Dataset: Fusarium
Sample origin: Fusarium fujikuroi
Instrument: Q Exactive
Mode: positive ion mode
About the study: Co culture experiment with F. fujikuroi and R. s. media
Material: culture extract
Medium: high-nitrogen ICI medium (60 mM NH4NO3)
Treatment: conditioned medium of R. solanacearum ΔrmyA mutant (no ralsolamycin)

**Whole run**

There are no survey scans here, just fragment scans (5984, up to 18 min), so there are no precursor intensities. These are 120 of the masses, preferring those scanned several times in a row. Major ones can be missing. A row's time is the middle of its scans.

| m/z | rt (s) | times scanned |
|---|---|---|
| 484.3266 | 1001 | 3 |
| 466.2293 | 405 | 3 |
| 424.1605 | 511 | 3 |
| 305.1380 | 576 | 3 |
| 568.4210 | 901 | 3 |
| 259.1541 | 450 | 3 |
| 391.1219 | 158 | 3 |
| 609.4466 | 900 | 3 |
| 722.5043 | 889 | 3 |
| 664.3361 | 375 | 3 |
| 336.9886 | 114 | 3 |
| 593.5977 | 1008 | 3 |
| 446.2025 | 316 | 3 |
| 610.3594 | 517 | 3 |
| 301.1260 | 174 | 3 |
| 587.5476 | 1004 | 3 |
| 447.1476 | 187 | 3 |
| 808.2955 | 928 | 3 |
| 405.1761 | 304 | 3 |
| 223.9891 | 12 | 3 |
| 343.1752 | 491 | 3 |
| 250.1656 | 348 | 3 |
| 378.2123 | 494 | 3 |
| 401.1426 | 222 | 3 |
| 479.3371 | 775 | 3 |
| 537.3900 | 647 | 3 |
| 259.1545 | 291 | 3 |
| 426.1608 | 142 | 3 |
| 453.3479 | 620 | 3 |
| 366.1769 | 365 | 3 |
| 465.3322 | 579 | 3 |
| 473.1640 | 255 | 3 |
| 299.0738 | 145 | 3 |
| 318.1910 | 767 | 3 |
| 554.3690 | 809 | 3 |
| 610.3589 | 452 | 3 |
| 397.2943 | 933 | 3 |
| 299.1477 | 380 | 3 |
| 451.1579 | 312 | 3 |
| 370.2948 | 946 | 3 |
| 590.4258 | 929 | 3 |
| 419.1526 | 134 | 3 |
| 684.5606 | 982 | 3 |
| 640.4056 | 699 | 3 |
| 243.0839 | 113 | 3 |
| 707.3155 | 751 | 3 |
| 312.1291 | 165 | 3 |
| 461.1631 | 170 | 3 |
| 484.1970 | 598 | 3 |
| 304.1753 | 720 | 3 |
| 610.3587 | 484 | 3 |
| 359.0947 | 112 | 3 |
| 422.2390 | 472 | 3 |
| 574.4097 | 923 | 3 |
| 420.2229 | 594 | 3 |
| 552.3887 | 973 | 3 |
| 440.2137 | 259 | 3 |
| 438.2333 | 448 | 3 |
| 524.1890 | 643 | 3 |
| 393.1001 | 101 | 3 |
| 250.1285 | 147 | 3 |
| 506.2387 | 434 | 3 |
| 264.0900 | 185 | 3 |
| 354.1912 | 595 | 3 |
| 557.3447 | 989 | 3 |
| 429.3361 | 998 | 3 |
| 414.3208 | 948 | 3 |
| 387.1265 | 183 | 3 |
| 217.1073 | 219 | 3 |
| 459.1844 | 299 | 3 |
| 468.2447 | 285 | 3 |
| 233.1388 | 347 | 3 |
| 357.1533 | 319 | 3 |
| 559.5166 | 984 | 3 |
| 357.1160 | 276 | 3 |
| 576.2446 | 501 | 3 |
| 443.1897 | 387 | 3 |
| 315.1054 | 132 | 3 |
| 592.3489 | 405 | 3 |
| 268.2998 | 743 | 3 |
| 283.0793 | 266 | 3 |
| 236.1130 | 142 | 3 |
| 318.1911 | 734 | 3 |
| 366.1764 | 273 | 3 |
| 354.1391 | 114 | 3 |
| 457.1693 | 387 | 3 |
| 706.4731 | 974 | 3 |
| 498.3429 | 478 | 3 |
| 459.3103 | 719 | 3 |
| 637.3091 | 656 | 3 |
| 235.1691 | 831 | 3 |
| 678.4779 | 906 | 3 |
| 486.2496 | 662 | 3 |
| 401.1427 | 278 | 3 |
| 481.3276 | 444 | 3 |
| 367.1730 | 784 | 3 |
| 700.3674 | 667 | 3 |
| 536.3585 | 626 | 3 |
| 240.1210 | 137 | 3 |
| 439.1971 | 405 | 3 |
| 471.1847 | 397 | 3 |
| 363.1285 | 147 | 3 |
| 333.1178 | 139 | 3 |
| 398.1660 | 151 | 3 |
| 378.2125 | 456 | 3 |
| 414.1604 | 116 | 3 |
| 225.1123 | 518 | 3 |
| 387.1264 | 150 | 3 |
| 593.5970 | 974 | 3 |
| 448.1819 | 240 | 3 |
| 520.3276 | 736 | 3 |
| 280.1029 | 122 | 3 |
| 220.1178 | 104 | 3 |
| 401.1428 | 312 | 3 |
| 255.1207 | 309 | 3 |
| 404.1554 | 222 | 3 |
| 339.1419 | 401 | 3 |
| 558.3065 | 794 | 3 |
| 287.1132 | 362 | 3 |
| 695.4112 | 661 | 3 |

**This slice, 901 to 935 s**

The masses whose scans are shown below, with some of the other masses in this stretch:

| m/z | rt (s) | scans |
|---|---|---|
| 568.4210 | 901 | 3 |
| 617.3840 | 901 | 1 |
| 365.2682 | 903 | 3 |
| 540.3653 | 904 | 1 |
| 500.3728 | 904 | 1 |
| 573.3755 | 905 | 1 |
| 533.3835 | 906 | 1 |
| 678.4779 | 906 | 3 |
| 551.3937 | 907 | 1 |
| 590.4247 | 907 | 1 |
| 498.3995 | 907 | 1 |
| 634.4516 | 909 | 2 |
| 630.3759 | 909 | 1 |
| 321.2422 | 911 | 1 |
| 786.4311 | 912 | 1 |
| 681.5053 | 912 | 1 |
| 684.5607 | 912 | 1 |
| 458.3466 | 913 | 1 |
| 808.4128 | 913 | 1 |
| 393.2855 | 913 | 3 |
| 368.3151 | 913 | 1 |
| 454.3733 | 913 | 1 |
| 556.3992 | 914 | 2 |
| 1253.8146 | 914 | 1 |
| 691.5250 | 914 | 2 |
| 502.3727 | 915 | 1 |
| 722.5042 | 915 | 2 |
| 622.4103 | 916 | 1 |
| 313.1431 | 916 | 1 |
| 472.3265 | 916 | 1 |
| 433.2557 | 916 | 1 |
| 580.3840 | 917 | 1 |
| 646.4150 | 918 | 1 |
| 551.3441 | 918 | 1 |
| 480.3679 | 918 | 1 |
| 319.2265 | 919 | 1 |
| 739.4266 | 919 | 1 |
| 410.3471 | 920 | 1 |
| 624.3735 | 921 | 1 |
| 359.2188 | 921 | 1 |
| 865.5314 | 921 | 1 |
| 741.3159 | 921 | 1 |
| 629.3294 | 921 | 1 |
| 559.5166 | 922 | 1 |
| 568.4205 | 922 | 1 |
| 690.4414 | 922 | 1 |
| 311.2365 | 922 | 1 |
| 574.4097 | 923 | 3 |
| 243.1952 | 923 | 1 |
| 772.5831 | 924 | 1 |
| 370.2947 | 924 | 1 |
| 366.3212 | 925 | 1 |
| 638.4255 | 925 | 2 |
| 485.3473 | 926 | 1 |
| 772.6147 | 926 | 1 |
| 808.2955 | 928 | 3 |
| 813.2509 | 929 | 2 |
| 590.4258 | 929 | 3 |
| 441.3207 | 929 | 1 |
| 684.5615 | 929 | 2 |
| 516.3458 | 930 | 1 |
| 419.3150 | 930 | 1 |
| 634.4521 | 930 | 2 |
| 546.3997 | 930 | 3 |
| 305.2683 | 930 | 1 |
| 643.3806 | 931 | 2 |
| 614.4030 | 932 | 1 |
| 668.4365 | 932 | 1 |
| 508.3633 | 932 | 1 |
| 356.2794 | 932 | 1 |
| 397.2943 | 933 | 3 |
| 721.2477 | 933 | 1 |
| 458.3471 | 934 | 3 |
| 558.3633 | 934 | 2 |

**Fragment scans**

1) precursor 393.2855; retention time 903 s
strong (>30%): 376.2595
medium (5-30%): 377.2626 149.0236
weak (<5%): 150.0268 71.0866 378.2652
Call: Best ion formula, uncertain: C21H37N4O3+.
Fragment ions:
  149.0236 C8H5O3+
  376.2595 C21H34N3O3+
Possible structures for C21H33N3O3 [M+NH4]+ (probability):
  CC(C)(C)C(=O)Nc1cc(NC(=O)C(C)(C)C)cc(NC(=O)C(C)(C)C)c1 (25%)
  not listed (75%)

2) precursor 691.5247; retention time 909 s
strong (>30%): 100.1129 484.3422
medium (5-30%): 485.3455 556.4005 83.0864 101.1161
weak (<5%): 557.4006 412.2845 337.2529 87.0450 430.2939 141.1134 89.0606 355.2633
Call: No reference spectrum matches. No confident formula. Fragments with one fitting formula: 100.1129 C6H14N+, 83.0864 C6H11+.

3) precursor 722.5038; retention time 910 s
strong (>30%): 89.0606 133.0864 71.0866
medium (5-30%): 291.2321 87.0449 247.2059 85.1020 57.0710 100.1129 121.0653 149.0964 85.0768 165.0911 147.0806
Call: Tentatively CCCCCCCCCc1ccc(OCCOCCOCCOCCOCCOCCOCCOCCOCCOCCOCCO)cc1 or a related isomer (C37H68O12, [M+NH4]+).
Fragment ions:
  57.0710 C4H9+
  71.0866 C5H11+
  85.1020 C6H13+
  87.0449 C4H7O2+
  89.0606 C4H9O2+
  121.0653 C8H9O+
  133.0864 C6H13O3+
  147.0806 C10H11O+
  149.0964 C10H13O+
  165.0911 C10H13O2+
  247.2059 C17H27O+
  291.2321 C19H31O2+
Possible structures for C37H68O12 [M+NH4]+ (probability):
  CCCCCCCCCc1ccc(OCCOCCOCCOCCOCCOCCOCCOCCOCCOCCOCCO)cc1 (37%)
  CCCCCCC(C)(C)c1ccc(OCCOCCOCCOCCOCCOCCOCCOCCOCCOCCOCCO)cc1 (11%)
  CCC(C)CCC(CC)c1ccc(OCCOCCOCCOCCOCCOCCOCCOCCOCCOCCOCCO)cc1 (6%)
  not listed (46%)

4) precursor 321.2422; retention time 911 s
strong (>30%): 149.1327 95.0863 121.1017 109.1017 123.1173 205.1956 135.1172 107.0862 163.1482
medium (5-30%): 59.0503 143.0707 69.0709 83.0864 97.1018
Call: C20H33O3+; most likely C20H32O3 as [M+H]+. No structure assigned.
Fragment ions:
  59.0503 C3H7O+
  69.0709 C5H9+
  83.0864 C6H11+
  95.0863 C7H11+
  97.1018 C7H13+
  107.0862 C8H11+
  109.1017 C8H13+
  121.1017 C9H13+
  123.1173 C9H15+
  135.1172 C10H15+
  149.1327 C11H17+
  163.1482 C12H19+
  205.1956 C15H25+

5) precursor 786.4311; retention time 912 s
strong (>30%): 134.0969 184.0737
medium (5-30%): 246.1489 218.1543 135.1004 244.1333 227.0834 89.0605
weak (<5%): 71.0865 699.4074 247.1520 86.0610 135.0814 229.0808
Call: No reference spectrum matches. No confident formula. Fragments with one fitting formula: 134.0969 C9H12N+, 89.0605 C4H9O2+.

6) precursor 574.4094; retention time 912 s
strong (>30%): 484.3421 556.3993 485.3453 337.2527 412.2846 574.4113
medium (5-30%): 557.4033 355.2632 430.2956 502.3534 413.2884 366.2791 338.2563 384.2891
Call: Best ion formula, uncertain: C34H56NO6+.
Fragment ions:
  337.2527 C24H33O+
  355.2632 C24H35O2+
  366.2791 C25H36NO+
  412.2846 C26H38NO3+
  430.2956 C26H40NO4+
  484.3421 C30H46NO4+
  502.3534 C30H48NO5+
  556.3993 C34H54NO5+
  574.4113 precursor

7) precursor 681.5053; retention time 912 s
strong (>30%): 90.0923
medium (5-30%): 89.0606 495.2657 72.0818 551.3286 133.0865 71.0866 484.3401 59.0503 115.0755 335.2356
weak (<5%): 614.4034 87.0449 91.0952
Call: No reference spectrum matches. No confident formula. Fragments with one fitting formula: 90.0923 C4H12NO+, 89.0606 C4H9O2+, 72.0818 C4H10N+, 71.0866 C5H11+, 59.0503 C3H7O+. Commonly read as 89.0606 (polyethylene glycol unit), though other structures fit.

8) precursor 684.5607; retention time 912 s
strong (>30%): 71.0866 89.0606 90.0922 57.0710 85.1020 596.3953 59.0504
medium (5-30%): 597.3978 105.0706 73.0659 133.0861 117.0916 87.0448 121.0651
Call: Ion formula C36H78NO10+; adduct and structure open. Likely class: Organooxygen compounds.
Fragment ions:
  57.0710 C4H9+
  59.0504 C3H7O+
  71.0866 C5H11+
  73.0659 C4H9O+
  85.1020 C6H13+
  87.0448 C4H7O2+
  105.0706 C8H9+
  117.0916 C6H13O2+
  121.0651 C8H9O+

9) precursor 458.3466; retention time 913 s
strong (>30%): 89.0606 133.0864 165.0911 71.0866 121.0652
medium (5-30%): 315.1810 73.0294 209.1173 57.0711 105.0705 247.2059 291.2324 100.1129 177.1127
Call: Ion formula C25H48NO6+; adduct and structure open. Likely class: Benzene and substituted derivatives.
Fragment ions:
  57.0711 C4H9+
  71.0866 C5H11+
  73.0294 C3H5O2+
  105.0705 C8H9+
  121.0652 C8H9O+
  165.0911 C10H13O2+
  209.1173 C12H17O3+
  247.2059 C17H27O+
  315.1810 C16H27O6+

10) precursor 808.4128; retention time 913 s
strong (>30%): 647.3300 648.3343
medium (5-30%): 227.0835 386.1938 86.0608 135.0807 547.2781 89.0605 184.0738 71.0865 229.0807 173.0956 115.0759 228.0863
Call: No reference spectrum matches. No confident formula. Fragments with one fitting formula: 89.0605 C4H9O2+, 86.0608 C4H8NO+, 71.0865 C5H11+.

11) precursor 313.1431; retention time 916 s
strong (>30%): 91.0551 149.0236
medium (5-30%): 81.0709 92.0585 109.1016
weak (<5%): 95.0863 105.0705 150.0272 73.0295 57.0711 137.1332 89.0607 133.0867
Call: Ion formula C19H21O4+; adduct and structure open. Likely class: Benzene and substituted derivatives.
Fragment ions:
  81.0709 C6H9+
  91.0551 C7H7+
  95.0863 C7H11+
  105.0705 C8H9+
  109.1016 C8H13+
  149.0236 C8H5O3+

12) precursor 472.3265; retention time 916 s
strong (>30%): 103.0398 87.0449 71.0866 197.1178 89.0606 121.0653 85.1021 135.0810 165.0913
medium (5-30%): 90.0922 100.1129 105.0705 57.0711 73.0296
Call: Ion formula C25H46NO7+; adduct and structure open.
Fragment ions:
  57.0711 C4H9+
  71.0866 C5H11+
  73.0296 C3H5O2+
  85.1021 C6H13+
  87.0449 C4H7O2+
  103.0398 C4H7O3+
  105.0705 C8H9+
  121.0653 C8H9O+
  135.0810 C9H11O+
  165.0913 C10H13O2+
  197.1178 C11H17O3+

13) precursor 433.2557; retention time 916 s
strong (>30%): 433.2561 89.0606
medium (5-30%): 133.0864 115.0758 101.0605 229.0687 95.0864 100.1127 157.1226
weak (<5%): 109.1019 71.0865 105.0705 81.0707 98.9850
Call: C23H38NaO6+; most likely C23H38O6 as [M+Na]+. No structure assigned. This ion alone may not settle the call.
Fragment ions:
  71.0865 C5H11+
  81.0707 C6H9+
  95.0864 C7H11+
  101.0605 C5H9O2+
  105.0705 C8H9+
  109.1019 C8H13+
  115.0758 C6H11O2+
  157.1226 C9H17O2+
  229.0687 C8H14NaO6+
  433.2561 precursor

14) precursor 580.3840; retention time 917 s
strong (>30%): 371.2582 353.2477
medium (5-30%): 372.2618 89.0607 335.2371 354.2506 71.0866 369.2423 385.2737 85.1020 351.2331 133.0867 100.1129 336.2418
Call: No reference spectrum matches. No confident formula. Fragments with one fitting formula: 100.1129 C6H14N+, 89.0607 C4H9O2+, 85.1020 C6H13+, 71.0866 C5H11+. Commonly read as 89.0607 (polyethylene glycol unit), though other structures fit.

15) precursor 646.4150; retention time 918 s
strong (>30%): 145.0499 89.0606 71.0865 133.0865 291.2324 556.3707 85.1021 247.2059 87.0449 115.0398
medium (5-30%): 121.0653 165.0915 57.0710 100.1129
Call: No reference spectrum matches. No confident formula. Fragments with one fitting formula: 115.0398 C5H7O3+, 100.1129 C6H14N+, 89.0606 C4H9O2+, 87.0449 C4H7O2+, 85.1021 C6H13+, 71.0865 C5H11+, 57.0710 C4H9+. Commonly read as 89.0606 (polyethylene glycol unit), though other structures fit.

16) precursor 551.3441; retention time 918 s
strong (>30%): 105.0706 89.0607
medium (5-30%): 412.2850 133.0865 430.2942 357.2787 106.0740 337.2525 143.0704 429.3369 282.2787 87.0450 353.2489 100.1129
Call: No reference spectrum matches. No confident formula. Fragments with one fitting formula: 105.0706 C8H9+, 100.1129 C6H14N+, 89.0607 C4H9O2+, 87.0450 C4H7O2+. Commonly read as 89.0607 (polyethylene glycol unit), though other structures fit.

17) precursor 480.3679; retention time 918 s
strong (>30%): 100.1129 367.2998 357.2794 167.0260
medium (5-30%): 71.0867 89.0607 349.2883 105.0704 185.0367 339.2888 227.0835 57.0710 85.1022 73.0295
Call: Best ion formula, uncertain: C28H50NO5+.
Fragment ions:
  57.0710 C4H9+
  71.0867 C5H11+
  73.0295 C3H5O2+
  85.1022 C6H13+
  100.1129 C6H14N+
  105.0704 C8H9+
  339.2888 C21H39O3+
  349.2883 C26H37+
  367.2998 C26H39O+

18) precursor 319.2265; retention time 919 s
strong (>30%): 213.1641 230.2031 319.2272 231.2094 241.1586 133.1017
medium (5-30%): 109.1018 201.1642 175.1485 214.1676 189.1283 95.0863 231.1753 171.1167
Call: C20H31O3+; most likely C20H30O3 as [M+H]+. No structure assigned.
Fragment ions:
  95.0863 C7H11+
  109.1018 C8H13+
  133.1017 C10H13+
  171.1167 C13H15+
  175.1485 C13H19+
  189.1283 C13H17O+
  201.1642 C15H21+
  213.1641 C16H21+
  230.2031 C17H26+•
  231.1753 C16H23O+
  241.1586 C17H21O+
  319.2272 precursor

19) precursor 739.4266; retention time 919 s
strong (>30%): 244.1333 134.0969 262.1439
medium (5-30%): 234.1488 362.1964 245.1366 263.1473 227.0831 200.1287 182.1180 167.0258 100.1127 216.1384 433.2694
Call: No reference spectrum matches. No confident formula. Fragments with one fitting formula: 134.0969 C9H12N+, 100.1127 C6H14N+.

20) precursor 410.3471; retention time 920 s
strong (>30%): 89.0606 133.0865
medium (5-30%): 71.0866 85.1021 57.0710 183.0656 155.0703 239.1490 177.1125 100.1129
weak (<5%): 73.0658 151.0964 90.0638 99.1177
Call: Tentatively 2-[2-[2-[2-(2-undecoxyethoxy)ethoxy]ethoxy]ethoxy]ethanol, CCCCCCCCCCCOCCOCCOCCOCCOCCO or a related isomer (C21H44O6, [M+NH4]+).
Fragment ions:
  57.0710 C4H9+
  71.0866 C5H11+
  73.0658 C4H9O+
  85.1021 C6H13+
  99.1177 C7H15+
  151.0964 C6H15O4+
  155.0703 C8H11O3+
  239.1490 C10H23O6+

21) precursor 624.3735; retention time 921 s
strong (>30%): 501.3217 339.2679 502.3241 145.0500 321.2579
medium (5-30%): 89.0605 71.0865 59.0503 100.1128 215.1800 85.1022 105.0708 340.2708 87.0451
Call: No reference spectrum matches. No confident formula. Fragments with one fitting formula: 105.0708 C8H9+, 100.1128 C6H14N+, 89.0605 C4H9O2+, 87.0451 C4H7O2+, 85.1022 C6H13+, 71.0865 C5H11+, 59.0503 C3H7O+. Commonly read as 89.0605 (polyethylene glycol unit), though other structures fit.

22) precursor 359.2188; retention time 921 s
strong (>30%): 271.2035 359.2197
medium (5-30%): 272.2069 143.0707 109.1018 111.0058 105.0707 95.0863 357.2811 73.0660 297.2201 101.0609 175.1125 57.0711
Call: C20H32NaO4+; most likely C20H32O4 as [M+Na]+. No structure assigned.
Fragment ions:
  57.0711 C4H9+
  73.0660 C4H9O+
  95.0863 C7H11+
  101.0609 C5H9O2+
  105.0707 C8H9+
  109.1018 C8H13+
  111.0058 C3H4NaO3+
  175.1125 C12H15O+
  271.2035 C17H28NaO+
  297.2201 C19H30NaO+
  359.2197 precursor

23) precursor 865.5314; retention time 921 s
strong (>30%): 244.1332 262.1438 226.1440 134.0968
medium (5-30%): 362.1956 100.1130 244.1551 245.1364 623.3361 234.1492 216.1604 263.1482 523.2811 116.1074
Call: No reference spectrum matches. No confident formula. Fragments with one fitting formula: 134.0968 C9H12N+, 100.1130 C6H14N+.

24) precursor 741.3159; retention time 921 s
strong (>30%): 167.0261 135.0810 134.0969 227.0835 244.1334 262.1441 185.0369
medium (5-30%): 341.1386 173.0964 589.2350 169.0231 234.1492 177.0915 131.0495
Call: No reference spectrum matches. No confident formula. Fragments with one fitting formula: 134.0969 C9H12N+.

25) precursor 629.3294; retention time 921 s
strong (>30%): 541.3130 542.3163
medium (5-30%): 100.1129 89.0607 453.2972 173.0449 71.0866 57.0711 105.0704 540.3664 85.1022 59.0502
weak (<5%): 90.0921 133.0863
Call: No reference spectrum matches. No confident formula. Neutral losses: C6H8O6 to 453.2972. Fragments with one fitting formula: 105.0704 C8H9+, 100.1129 C6H14N+, 89.0607 C4H9O2+, 85.1022 C6H13+, 71.0866 C5H11+, 59.0502 C3H7O+, 57.0711 C4H9+.

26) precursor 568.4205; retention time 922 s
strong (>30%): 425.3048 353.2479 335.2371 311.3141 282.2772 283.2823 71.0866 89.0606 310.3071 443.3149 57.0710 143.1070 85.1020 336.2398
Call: Best ion formula, uncertain: C32H58NO7+.

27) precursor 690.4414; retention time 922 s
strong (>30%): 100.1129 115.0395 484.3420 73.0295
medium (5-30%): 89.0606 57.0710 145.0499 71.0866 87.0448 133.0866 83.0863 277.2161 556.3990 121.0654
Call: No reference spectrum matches. Formula candidates: C35H64NO12+ 0.20. Fragments with one fitting formula: 115.0395 C5H7O3+, 100.1129 C6H14N+, 89.0606 C4H9O2+, 87.0448 C4H7O2+, 83.0863 C6H11+, 73.0295 C3H5O2+, 71.0866 C5H11+, 57.0710 C4H9+. Commonly read as 89.0606 (polyethylene glycol unit), though other structures fit.

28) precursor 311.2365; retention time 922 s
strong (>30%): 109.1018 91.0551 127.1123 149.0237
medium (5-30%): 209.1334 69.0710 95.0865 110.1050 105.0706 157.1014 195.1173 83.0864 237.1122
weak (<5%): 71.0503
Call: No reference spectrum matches. Formula candidates: C22H31O+ 0.78. Under C22H31O+: peaks explained: 209.1334 C16H17+, 195.1173 C15H15+, 157.1014 C12H13+, 127.1123 C8H15O+, 109.1018 C8H13+, 105.0706 C8H9+, 95.0865 C7H11+, 91.0551 C7H7+, 83.0864 C6H11+, 71.0503 C4H7O+, 69.0710 C5H9+.

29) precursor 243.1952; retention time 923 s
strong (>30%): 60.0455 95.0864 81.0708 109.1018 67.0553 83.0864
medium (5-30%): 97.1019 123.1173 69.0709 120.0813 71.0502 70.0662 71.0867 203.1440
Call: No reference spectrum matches. No confident formula. Fragments with one fitting formula: 123.1173 C9H15+, 109.1018 C8H13+, 97.1019 C7H13+, 95.0864 C7H11+, 83.0864 C6H11+, 81.0708 C6H9+, 71.0867 C5H11+, 71.0502 C4H7O+, 69.0709 C5H9+, 67.0553 C5H7+.

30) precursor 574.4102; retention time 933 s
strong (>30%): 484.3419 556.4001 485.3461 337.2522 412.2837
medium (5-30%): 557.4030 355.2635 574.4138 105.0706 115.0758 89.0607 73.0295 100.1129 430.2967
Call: Best ion formula, uncertain: C34H56NO6+.
Fragment ions:
  73.0295 C3H5O2+
  100.1129 C6H14N+
  105.0706 C8H9+
  115.0758 C6H11O2+
  337.2522 C24H33O+
  355.2635 C24H35O2+
  430.2967 C26H40NO4+
  484.3419 C30H46NO4+
  556.4001 C34H54NO5+
  574.4138 precursor

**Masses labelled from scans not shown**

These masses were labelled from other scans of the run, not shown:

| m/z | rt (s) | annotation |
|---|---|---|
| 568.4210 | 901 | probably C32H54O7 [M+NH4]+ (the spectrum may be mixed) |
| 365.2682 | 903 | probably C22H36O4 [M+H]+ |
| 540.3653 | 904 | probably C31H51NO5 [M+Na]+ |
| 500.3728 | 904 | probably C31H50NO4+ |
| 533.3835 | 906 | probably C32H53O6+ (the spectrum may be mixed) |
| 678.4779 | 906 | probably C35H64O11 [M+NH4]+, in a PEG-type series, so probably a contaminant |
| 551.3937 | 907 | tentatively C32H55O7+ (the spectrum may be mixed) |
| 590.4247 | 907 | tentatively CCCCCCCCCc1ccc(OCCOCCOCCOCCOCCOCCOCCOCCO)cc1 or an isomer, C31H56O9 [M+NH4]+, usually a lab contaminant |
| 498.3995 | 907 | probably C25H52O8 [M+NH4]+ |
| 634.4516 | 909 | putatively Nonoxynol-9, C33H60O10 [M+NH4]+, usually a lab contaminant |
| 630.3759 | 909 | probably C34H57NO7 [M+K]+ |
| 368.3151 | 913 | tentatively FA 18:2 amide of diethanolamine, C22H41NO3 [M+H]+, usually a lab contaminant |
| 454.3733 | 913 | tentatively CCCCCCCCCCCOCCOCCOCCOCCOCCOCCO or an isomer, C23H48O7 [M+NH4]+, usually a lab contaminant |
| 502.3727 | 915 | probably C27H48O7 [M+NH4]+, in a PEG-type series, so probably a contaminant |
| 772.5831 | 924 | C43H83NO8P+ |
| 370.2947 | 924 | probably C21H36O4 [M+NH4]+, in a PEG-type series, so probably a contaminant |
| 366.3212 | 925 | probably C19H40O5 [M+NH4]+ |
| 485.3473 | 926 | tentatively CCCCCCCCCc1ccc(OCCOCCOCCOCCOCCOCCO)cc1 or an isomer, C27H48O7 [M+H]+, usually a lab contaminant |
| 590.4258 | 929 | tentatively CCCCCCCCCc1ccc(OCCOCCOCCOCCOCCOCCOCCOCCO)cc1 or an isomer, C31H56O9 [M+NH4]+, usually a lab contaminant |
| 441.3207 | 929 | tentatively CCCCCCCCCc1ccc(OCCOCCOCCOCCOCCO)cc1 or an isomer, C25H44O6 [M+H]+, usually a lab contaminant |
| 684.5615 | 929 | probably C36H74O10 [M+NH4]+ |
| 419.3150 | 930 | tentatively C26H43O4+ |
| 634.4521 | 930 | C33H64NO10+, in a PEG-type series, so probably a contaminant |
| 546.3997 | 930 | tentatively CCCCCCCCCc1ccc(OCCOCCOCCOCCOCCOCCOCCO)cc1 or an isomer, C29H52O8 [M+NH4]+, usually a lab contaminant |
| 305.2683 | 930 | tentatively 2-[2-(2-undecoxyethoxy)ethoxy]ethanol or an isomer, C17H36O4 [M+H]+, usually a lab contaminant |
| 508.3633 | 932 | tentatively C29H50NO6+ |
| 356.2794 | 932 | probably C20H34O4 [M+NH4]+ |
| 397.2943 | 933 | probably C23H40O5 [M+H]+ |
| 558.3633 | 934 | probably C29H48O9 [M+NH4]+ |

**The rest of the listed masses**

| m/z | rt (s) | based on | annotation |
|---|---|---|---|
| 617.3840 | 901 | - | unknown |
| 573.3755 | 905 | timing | probably [M+Na]+ of the molecule that gives 568.4210 (C32H54O7) |
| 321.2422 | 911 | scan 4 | probably C20H32O3 [M+H]+ |
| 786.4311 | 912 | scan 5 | unknown |
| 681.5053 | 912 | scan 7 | unknown |
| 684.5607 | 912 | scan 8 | C36H78NO10+ |
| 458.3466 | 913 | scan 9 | C25H48NO6+ |
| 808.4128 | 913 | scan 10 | unknown |
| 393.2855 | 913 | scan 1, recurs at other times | tentatively C21H37N4O3+ (perhaps background, or a peak's tail) |
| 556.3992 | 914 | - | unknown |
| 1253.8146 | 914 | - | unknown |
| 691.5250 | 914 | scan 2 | unknown |
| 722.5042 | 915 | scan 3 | tentatively CCCCCCCCCc1ccc(OCCOCCOCCOCCOCCOCCOCCOCCOCCOCCOCCO)cc1 or an isomer, C37H68O12 [M+NH4]+, usually a lab contaminant |
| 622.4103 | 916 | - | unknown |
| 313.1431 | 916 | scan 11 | C19H21O4+ |
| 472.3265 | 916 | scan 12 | C25H46NO7+ |
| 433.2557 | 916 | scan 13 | probably C23H38O6 [M+Na]+ |
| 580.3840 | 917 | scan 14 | unknown |
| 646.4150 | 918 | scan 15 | unknown |
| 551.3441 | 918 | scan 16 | unknown |
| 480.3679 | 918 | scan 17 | tentatively C28H50NO5+ |
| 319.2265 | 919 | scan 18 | probably C20H30O3 [M+H]+ |
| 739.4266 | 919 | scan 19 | unknown |
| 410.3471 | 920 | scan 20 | tentatively 2-[2-[2-[2-(2-undecoxyethoxy)ethoxy]ethoxy]ethoxy]ethanol or an isomer, C21H44O6 [M+NH4]+, usually a lab contaminant |
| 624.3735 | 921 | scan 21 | unknown |
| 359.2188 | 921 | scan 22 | probably C20H32O4 [M+Na]+ |
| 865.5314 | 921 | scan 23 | unknown |
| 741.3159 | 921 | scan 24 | unknown |
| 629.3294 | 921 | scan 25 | unknown |
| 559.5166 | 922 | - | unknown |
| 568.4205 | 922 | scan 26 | tentatively C32H58NO7+ |
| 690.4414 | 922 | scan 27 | unknown |
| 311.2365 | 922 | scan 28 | unknown |
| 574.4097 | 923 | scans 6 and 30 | tentatively C34H56NO6+ |
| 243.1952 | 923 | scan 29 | unknown |
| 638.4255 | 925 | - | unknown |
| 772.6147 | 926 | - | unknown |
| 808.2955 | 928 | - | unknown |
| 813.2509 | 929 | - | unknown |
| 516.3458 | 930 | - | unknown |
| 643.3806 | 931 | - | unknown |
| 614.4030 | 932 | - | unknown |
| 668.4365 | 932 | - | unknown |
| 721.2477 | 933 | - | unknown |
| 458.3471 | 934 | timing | probably [M+NH4]+ of the molecule that gives 441.3207 (tentatively CCCCCCCCCc1ccc(OCCOCCOCCOCCOCCO)cc1 or an isomer), usually a lab contaminant |

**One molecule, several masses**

- At 901 s, 2 masses probably come from one molecule, C32H54O7: 568.4210 [M+NH4]+ and 573.3755 [M+Na]+.
- At 929 s, 2 masses probably come from one molecule, tentatively CCCCCCCCCc1ccc(OCCOCCOCCOCCOCCO)cc1 or an isomer (C25H44O6), usually a lab contaminant: 441.3207 [M+H]+ and 458.3471 [M+NH4]+.